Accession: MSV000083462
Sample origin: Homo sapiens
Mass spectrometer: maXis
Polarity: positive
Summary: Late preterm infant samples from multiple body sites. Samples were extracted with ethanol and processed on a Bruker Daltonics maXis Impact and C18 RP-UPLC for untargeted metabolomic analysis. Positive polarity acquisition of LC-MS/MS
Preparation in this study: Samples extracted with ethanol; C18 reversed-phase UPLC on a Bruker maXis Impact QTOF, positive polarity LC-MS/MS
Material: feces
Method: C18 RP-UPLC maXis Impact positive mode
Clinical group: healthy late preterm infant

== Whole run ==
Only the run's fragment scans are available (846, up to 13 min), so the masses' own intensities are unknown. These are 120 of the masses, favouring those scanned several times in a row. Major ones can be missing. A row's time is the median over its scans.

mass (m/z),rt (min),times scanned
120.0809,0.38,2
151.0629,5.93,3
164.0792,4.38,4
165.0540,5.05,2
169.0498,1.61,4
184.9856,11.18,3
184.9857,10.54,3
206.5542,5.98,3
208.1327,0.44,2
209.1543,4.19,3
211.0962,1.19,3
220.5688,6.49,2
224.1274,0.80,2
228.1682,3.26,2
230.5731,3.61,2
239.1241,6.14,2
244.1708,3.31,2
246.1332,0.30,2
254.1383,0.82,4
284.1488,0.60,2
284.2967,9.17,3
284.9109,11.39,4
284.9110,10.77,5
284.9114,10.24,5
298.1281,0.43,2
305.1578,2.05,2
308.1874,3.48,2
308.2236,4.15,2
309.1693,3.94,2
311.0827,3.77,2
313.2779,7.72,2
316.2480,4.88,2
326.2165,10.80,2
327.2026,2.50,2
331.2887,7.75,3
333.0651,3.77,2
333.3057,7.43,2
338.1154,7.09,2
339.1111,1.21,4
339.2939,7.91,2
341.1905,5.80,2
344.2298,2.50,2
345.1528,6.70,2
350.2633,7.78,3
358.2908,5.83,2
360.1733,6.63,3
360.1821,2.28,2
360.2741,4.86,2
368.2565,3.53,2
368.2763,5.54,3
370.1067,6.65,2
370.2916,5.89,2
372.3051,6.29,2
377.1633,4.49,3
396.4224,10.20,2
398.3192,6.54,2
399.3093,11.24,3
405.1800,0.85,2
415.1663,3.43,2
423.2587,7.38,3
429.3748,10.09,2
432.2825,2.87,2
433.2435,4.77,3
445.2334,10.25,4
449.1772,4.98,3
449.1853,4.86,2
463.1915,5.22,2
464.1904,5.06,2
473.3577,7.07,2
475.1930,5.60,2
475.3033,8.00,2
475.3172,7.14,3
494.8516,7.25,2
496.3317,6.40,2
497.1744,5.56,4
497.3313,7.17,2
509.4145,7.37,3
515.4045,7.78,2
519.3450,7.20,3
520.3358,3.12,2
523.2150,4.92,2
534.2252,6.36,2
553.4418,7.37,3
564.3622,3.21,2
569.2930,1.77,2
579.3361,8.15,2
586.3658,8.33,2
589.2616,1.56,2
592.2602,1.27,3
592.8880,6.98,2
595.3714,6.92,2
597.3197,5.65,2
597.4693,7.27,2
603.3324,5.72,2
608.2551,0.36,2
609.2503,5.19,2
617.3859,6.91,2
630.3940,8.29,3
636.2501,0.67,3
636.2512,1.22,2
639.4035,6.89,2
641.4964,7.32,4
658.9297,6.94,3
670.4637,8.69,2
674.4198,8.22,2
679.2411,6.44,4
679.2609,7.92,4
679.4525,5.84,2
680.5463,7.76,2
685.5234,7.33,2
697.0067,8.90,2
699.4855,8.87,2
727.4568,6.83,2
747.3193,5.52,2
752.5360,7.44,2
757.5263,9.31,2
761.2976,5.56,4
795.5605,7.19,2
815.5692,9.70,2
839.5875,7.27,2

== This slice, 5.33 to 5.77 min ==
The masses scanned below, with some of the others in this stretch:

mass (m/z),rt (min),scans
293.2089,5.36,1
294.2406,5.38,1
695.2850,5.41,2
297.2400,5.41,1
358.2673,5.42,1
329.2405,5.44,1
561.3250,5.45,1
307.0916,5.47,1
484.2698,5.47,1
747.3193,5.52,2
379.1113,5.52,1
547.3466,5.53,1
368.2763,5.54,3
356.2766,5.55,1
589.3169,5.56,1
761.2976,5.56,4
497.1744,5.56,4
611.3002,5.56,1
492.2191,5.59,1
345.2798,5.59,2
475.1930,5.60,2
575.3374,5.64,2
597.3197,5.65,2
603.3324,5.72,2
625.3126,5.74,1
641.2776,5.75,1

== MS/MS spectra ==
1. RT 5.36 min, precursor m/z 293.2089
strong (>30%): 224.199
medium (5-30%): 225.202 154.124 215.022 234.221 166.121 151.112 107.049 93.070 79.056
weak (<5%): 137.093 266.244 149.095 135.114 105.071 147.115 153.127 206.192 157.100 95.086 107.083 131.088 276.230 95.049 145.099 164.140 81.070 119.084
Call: Composition C18H29O3+; not identified further. A better scan would help confirm this. Much of the strong signal is not assigned to this ion.

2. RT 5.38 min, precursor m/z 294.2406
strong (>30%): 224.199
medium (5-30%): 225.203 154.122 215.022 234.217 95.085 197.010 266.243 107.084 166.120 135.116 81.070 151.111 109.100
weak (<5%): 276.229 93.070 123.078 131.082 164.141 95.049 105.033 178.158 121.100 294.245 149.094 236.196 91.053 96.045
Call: Ranked ion formulas (unconfirmed): C18H32NO2+, score 0.70. If C18H32NO2+: peaks explained: 224.199 C14H26NO+, 154.122 C9H16NO+, 151.111 C10H15O+, 135.116 C10H15+, 109.100 C8H13+, 107.084 C8H11+, 95.085 C7H11+, 95.049 C6H7O+, 93.070 C7H9+, 81.070 C6H9+.

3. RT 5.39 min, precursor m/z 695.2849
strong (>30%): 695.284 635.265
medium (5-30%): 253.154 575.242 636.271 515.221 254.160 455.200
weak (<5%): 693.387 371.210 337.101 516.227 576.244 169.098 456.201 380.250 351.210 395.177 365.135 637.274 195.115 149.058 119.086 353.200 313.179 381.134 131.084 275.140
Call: Best ion formula, uncertain: C32H48NaO15+.
Fragment ions: m/z 119.086 C9H11+; m/z 149.058 C7H10NaO2+; m/z 253.154 C16H22NaO+; m/z 275.140 C18H20NaO+; m/z 353.200 C19H29O6+; m/z 371.210 C19H31O7+; m/z 455.200 C24H32NaO7+; m/z 515.221 C26H36NaO9+; m/z 575.242 C28H40NaO11+; m/z 635.265 C30H44NaO13+ (C2H4O2 lost); m/z 695.284 C32H48NaO15+ precursor

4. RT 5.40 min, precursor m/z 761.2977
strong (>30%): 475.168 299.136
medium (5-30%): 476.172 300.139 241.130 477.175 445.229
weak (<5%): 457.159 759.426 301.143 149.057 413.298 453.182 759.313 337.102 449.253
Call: Ion C39H45N4O12+, likely [M+H]+ of C39H44N4O12; structure open. A better scan would help confirm this.
Chance of each structure for C39H44N4O12 [M+H]+: Bilirubin glucuronide, C=CC1=C(C)C(=Cc2[nH]c(Cc3[nH]c(C=C4NC(=O)C(C)=C4C=C)c(C)c3CCC(=O)O)c(CCC(=O)OC3OC(C(=O)O)C(O)C(O)C3O)c2C)NC1=O 0.17; mono(glucosyluronic acid)bilirubin, C=CC1=C(C)C(=Cc2[nH]c(Cc3[nH]c(C=C4NC(=O)C(C)=C4C=C)c(C)c3CCC(=O)OC3OC(C(=O)O)C(O)C(O)C3O)c(CCC(=O)O)c2C)NC1=O 0.15; not listed 0.68

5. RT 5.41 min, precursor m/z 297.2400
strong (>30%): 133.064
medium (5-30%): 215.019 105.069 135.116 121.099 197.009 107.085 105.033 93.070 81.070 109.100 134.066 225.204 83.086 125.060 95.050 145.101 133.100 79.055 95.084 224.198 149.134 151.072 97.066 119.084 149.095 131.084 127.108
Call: Composition C18H33O3+; not identified further. A better scan would help confirm this.
Fragment ions: m/z 79.055 C6H7+; m/z 81.070 C6H9+; m/z 83.086 C6H11+; m/z 93.070 C7H9+; m/z 95.050 C6H7O+; m/z 97.066 C6H9O+; m/z 105.033 C7H5O+; m/z 105.069 C8H9+; m/z 107.085 C8H11+; m/z 109.100 C8H13+; m/z 119.084 C9H11+; m/z 125.060 C7H9O2+; m/z 133.064 C9H9O+; m/z 133.100 C10H13+; m/z 135.116 C10H15+; m/z 145.101 C11H13+; m/z 149.095 C10H13O+; m/z 149.134 C11H17+

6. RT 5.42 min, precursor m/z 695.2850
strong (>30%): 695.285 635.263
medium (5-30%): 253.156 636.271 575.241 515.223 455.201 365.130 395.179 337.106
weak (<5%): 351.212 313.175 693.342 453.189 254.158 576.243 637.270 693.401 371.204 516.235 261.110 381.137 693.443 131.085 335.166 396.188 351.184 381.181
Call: Best ion formula, uncertain: C32H48NaO15+.
Fragment ions: m/z 313.175 C18H26NaO3+; m/z 351.184 C19H27O6+; m/z 395.179 C22H28NaO5+; m/z 455.201 C24H32NaO7+; m/z 515.223 C26H36NaO9+; m/z 635.263 C30H44NaO13+ (C2H4O2 lost); m/z 695.285 C32H48NaO15+ precursor

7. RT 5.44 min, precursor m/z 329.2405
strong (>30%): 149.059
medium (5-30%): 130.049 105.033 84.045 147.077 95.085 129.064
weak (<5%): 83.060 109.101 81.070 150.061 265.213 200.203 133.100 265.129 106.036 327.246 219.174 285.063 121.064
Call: [M+H]+ of C17H32N2O4; a weak lead is 5-amino-2-(dodecanoylamino)-5-oxopentanoic acid, CCCCCCCCCCCC(=O)NC(CCC(N)=O)C(=O)O or something close to it. Class: Carboxylic acids and derivatives.
Fragment ions: m/z 81.070 C6H9+; m/z 83.060 C4H7N2+; m/z 84.045 C4H6NO+; m/z 95.085 C7H11+; m/z 105.033 C7H5O+; m/z 109.101 C8H13+; m/z 129.064 C5H9N2O2+; m/z 130.049 C5H8NO3+; m/z 147.077 C5H11N2O3+; m/z 149.059 C9H9O2+

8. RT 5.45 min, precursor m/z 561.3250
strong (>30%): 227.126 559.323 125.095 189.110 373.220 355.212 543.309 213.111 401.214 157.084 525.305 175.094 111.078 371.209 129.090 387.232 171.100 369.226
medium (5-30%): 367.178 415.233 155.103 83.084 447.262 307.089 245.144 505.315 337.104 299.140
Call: Best ion formula, uncertain: C28H49O11+.
Fragment ions: m/z 83.084 C6H11+; m/z 125.095 C8H13O+; m/z 129.090 C7H13O2+; m/z 189.110 C9H17O4+; m/z 213.111 C11H17O4+; m/z 227.126 C12H19O4+; m/z 355.212 C19H31O6+; m/z 369.226 C20H33O6+; m/z 371.209 C19H31O7+; m/z 373.220 C19H33O7+; m/z 401.214 C20H33O8+; m/z 415.233 C21H35O8+; m/z 447.262 C22H39O9+; m/z 525.305 C28H45O9+ (2 H2O lost)

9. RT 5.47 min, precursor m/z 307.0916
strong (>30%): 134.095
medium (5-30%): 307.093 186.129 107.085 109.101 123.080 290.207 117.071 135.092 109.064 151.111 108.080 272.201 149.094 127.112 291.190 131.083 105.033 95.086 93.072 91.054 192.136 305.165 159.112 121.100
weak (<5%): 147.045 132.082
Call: Best ion formula, uncertain: C17H16NaO4+. This ion alone may not settle the call.

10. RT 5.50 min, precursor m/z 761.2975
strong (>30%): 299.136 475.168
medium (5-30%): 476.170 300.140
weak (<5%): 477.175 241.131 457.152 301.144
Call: [M+H]+ of C39H44N4O12; a weak lead is Bilirubin glucuronide, C=CC1=C(C)C(=Cc2[nH]c(Cc3[nH]c(C=C4NC(=O)C(C)=C4C=C)c(C)c3CCC(=O)O)c(CCC(=O)OC3OC(C(=O)O)C(O)C(O)C3O)c2C)NC1=O or something close to it.
Chance of each structure for C39H44N4O12 [M+H]+: Bilirubin glucuronide, C=CC1=C(C)C(=Cc2[nH]c(Cc3[nH]c(C=C4NC(=O)C(C)=C4C=C)c(C)c3CCC(=O)O)c(CCC(=O)OC3OC(C(=O)O)C(O)C(O)C3O)c2C)NC1=O 0.23; mono(glucosyluronic acid)bilirubin, C=CC1=C(C)C(=Cc2[nH]c(Cc3[nH]c(C=C4NC(=O)C(C)=C4C=C)c(C)c3CCC(=O)OC3OC(C(=O)O)C(O)C(O)C3O)c(CCC(=O)O)c2C)NC1=O 0.21; C=CC1=C(C)C(=Cc2[nH]c(Cc3[nH]c(C=C4NC(=O)C(C)=C4C=C)c(C)c3CCC(=O)O)c(CCC(=O)OC3C(O)C(O)OC(C(=O)O)C3O)c2C)NC1=O 0.03; C=CC1=C(C)C(=Cc2[nH]c(Cc3[nH]c(C=C4NC(=O)C(C)=C4C=C)c(C)c3CCC(=O)O)c(CCC(=O)OC3C(O)OC(C(=O)O)C(O)C3O)c2C)NC1=O 0.03; not listed 0.50

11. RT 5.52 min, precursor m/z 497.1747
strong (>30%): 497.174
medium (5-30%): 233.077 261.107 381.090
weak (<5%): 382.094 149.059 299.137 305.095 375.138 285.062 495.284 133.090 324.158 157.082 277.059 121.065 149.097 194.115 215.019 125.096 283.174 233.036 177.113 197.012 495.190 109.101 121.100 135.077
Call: Composition C25H30NaO9+; not identified further. A better scan would help confirm this.

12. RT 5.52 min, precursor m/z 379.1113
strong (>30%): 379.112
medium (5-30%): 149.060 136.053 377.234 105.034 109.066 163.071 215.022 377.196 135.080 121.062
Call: Best ion formula, uncertain: C20H20NaO6+. A better scan would help confirm this.
Fragment ions: m/z 105.034 C7H5O+; m/z 109.066 C7H9O+; m/z 121.062 C6H10NaO+; m/z 135.080 C9H11O+; m/z 149.060 C9H9O2+; m/z 163.071 C8H12NaO2+; m/z 379.112 C20H20NaO6+ precursor

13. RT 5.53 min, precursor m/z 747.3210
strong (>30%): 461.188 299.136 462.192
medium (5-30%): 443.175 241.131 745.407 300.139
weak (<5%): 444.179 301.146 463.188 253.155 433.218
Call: Ion C39H47N4O11+, likely [M+H]+ of C39H46N4O11; structure open. A better scan would help confirm this.
Chance of each structure for C39H46N4O11 [M+H]+: C=CC1=C(C)C(=Cc2[nH]c(Cc3[nH]c(C=C4NC(=O)C(C)=C4C=C)c(C)c3CCC(=O)OCC3OC(O)C(O)C(O)C3O)c(CCC(=O)O)c2C)NC1=O 0.06; C=CC1=C(C)C(=Cc2[nH]c(Cc3[nH]c(C=C4NC(=O)C(C)=C4C=C)c(C)c3CCC(=O)O)c(CCC(=O)OC3OC(CO)C(O)C(O)C3O)c2C)NC1=O 0.06; not listed 0.88

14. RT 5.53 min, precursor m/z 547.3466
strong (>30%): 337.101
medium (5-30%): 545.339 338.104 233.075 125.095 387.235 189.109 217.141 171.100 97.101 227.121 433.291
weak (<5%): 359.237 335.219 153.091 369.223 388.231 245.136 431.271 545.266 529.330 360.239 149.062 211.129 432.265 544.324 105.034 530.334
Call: Best ion formula, uncertain: C28H51O10+. A better scan would help confirm this. Much of the strong signal is not assigned to this ion.

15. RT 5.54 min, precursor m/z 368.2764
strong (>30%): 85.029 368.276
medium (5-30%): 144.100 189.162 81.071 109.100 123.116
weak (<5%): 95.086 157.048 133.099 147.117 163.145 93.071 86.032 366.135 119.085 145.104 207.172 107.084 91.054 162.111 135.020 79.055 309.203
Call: Composition C21H38NO4+; not identified further. Class: Fatty Acyls. A better scan would help confirm this.
Fragment ions: m/z 81.071 C6H9+; m/z 85.029 C4H5O2+; m/z 95.086 C7H11+; m/z 109.100 C8H13+; m/z 123.116 C9H15+; m/z 144.100 C7H14NO2+; m/z 157.048 C7H9O4+; m/z 189.162 C14H21+; m/z 368.276 C21H38NO4+ precursor

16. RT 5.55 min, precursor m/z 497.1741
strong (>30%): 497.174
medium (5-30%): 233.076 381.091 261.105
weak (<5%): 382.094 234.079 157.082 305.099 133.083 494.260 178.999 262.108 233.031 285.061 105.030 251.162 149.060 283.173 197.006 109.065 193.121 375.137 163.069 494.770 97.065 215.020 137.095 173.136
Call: Ion C25H30NaO9+, likely [M+Na]+ of C25H30O9; structure open.
Fragment ions: m/z 105.030 C5H6NaO+; m/z 109.065 C7H9O+; m/z 149.060 C9H9O2+; m/z 157.082 C6H14NaO3+; m/z 197.006 C6H6NaO6+; m/z 233.031 C8H9O8+; m/z 233.076 C11H14NaO4+; m/z 305.099 C14H18NaO6+; m/z 381.091 C19H18NaO7+; m/z 497.174 C25H30NaO9+ precursor

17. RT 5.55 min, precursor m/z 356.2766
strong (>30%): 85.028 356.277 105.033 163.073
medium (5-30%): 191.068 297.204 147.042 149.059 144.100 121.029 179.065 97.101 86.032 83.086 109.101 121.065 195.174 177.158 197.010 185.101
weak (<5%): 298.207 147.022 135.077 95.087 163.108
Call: Best ion formula, uncertain: C18H39NNaO4+. This ion alone may not settle the call.
Fragment ions: m/z 83.086 C6H11+; m/z 85.028 C4H5O2+; m/z 95.087 C7H11+; m/z 97.101 C7H13+; m/z 109.101 C8H13+; m/z 121.065 C8H9O+; m/z 297.204 C15H30NaO4+ (C3H9N lost); m/z 356.277 C18H39NNaO4+ precursor

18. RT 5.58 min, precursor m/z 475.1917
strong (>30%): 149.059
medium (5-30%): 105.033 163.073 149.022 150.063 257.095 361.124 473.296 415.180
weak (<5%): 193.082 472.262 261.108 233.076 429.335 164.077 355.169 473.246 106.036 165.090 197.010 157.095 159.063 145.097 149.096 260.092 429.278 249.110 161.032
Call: Elutes with scan 16, and the two masses fit one molecule, C25H30O9, as [M+Na]+ there and [M+H]+ here. So this ion is probably C25H31O9+.
Fragment ions: m/z 105.033 C7H5O+; m/z 149.022 C8H5O3+; m/z 149.059 C9H9O2+; m/z 257.095 C19H13O+; m/z 415.180 C23H27O7+ (C2H4O2 lost)

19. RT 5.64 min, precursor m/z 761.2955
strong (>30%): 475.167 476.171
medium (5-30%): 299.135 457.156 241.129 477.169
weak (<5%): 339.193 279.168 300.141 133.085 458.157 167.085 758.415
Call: Ion C39H45N4O12+, likely [M+H]+ of C39H44N4O12; structure open. Class: Tetrapyrroles and derivatives.
Chance of each structure for C39H44N4O12 [M+H]+: Bilirubin glucuronide, C=CC1=C(C)C(=Cc2[nH]c(Cc3[nH]c(C=C4NC(=O)C(C)=C4C=C)c(C)c3CCC(=O)O)c(CCC(=O)OC3OC(C(=O)O)C(O)C(O)C3O)c2C)NC1=O 0.22; mono(glucosyluronic acid)bilirubin, C=CC1=C(C)C(=Cc2[nH]c(Cc3[nH]c(C=C4NC(=O)C(C)=C4C=C)c(C)c3CCC(=O)OC3OC(C(=O)O)C(O)C(O)C3O)c(CCC(=O)O)c2C)NC1=O 0.13; C=CC1=C(C)C(=Cc2[nH]c(Cc3[nH]c(C=C4NC(=O)C(C)=C4C=C)c(C)c3CCC(=O)O)c(CCC(=O)OC3C(O)OC(C(=O)O)C(O)C3O)c2C)NC1=O 0.12; C=CC1=C(C)C(=Cc2[nH]c(Cc3[nH]c(C=C4NC(=O)C(C)=C4C=C)c(C)c3CCC(=O)OC3C(O)C(O)OC(C(=O)O)C3O)c(CCC(=O)O)c2C)NC1=O 0.04; C=CC1=C(C)C(=Cc2[nH]c(Cc3[nH]c(C=C4NC(=O)C(C)=C4C=C)c(C)c3CCC(=O)O)c(CCC(=O)OC3C(O)C(O)OC(C(=O)O)C3O)c2C)NC1=O 0.03; not listed 0.46

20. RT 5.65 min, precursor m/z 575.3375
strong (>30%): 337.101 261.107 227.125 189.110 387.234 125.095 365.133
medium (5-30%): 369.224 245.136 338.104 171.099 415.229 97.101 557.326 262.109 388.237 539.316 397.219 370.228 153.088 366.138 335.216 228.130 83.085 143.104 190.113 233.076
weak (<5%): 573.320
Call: Best ion formula, uncertain: C29H51O11+. Much of the strong signal is not assigned to this ion.

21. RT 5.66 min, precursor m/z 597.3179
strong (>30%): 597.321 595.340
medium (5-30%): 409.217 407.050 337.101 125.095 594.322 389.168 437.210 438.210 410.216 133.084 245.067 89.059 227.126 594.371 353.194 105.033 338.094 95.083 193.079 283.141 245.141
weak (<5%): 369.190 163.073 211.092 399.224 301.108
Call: Best ion formula, uncertain: C29H50NaO11+. A better scan would help confirm this.
Fragment ions: m/z 89.059 C4H9O2+; m/z 133.084 C6H13O3+; m/z 163.073 C8H12NaO2+; m/z 211.092 C9H16NaO4+; m/z 245.067 C10H13O7+; m/z 245.141 C12H21O5+; m/z 283.141 C11H23O8+; m/z 399.224 C17H35O10+; m/z 409.217 C20H34NaO7+; m/z 437.210 C21H34NaO8+; m/z 597.321 C29H50NaO11+ precursor

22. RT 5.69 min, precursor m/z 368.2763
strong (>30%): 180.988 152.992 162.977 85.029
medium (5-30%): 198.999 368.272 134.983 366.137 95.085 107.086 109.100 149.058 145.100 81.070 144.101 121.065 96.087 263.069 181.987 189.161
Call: Best ion formula, uncertain: C21H38NO4+. Much of the strong signal is not assigned to this ion.

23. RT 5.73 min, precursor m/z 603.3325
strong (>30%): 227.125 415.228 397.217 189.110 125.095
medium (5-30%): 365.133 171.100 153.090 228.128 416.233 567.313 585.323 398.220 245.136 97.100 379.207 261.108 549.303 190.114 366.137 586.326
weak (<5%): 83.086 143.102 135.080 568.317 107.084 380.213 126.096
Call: Best ion formula, uncertain: C30H51O12+. This ion alone may not settle the call. Much of the strong signal is not assigned to this ion.

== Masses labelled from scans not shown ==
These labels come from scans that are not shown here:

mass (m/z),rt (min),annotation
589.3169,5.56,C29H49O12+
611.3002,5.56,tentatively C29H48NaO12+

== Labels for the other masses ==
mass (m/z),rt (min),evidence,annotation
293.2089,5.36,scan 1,probably C18H29O3+ (the spectrum may be mixed)
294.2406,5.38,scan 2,unknown
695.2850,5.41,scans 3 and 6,tentatively C32H48NaO15+
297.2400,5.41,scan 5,probably C18H33O3+
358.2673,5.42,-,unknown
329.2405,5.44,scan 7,"tentatively 5-amino-2-(dodecanoylamino)-5-oxopentanoic acid or an isomer, C17H32N2O4 [M+H]+"
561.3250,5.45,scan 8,tentatively C28H49O11+
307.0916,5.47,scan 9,tentatively C17H16NaO4+
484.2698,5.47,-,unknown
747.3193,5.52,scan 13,probably C39H46N4O11 [M+H]+
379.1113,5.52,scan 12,tentatively C20H20NaO6+
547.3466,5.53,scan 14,tentatively C28H51O10+ (the spectrum may be mixed)
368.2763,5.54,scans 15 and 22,probably C21H38NO4+
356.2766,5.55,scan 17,tentatively C18H39NNaO4+
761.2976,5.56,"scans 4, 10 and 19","tentatively Bilirubin glucuronide or an isomer, C39H44N4O12 [M+H]+"
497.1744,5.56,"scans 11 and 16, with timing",probably [M+Na]+ of the molecule that gives 475.1930 (C25H30O9)
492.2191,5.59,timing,probably [M+NH4]+ of the molecule that gives 475.1930 (C25H30O9)
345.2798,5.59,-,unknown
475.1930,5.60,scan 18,probably C25H30O9 [M+H]+
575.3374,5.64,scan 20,tentatively C29H51O11+ (the spectrum may be mixed)
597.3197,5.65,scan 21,tentatively C29H50NaO11+
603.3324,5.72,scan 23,tentatively C30H51O12+ (the spectrum may be mixed)
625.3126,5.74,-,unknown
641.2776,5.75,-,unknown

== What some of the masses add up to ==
- At 5.60 min, 3 masses probably come from one molecule, C25H30O9: 475.1930 [M+H]+, 497.1744 [M+Na]+ and 492.2191 [M+NH4]+.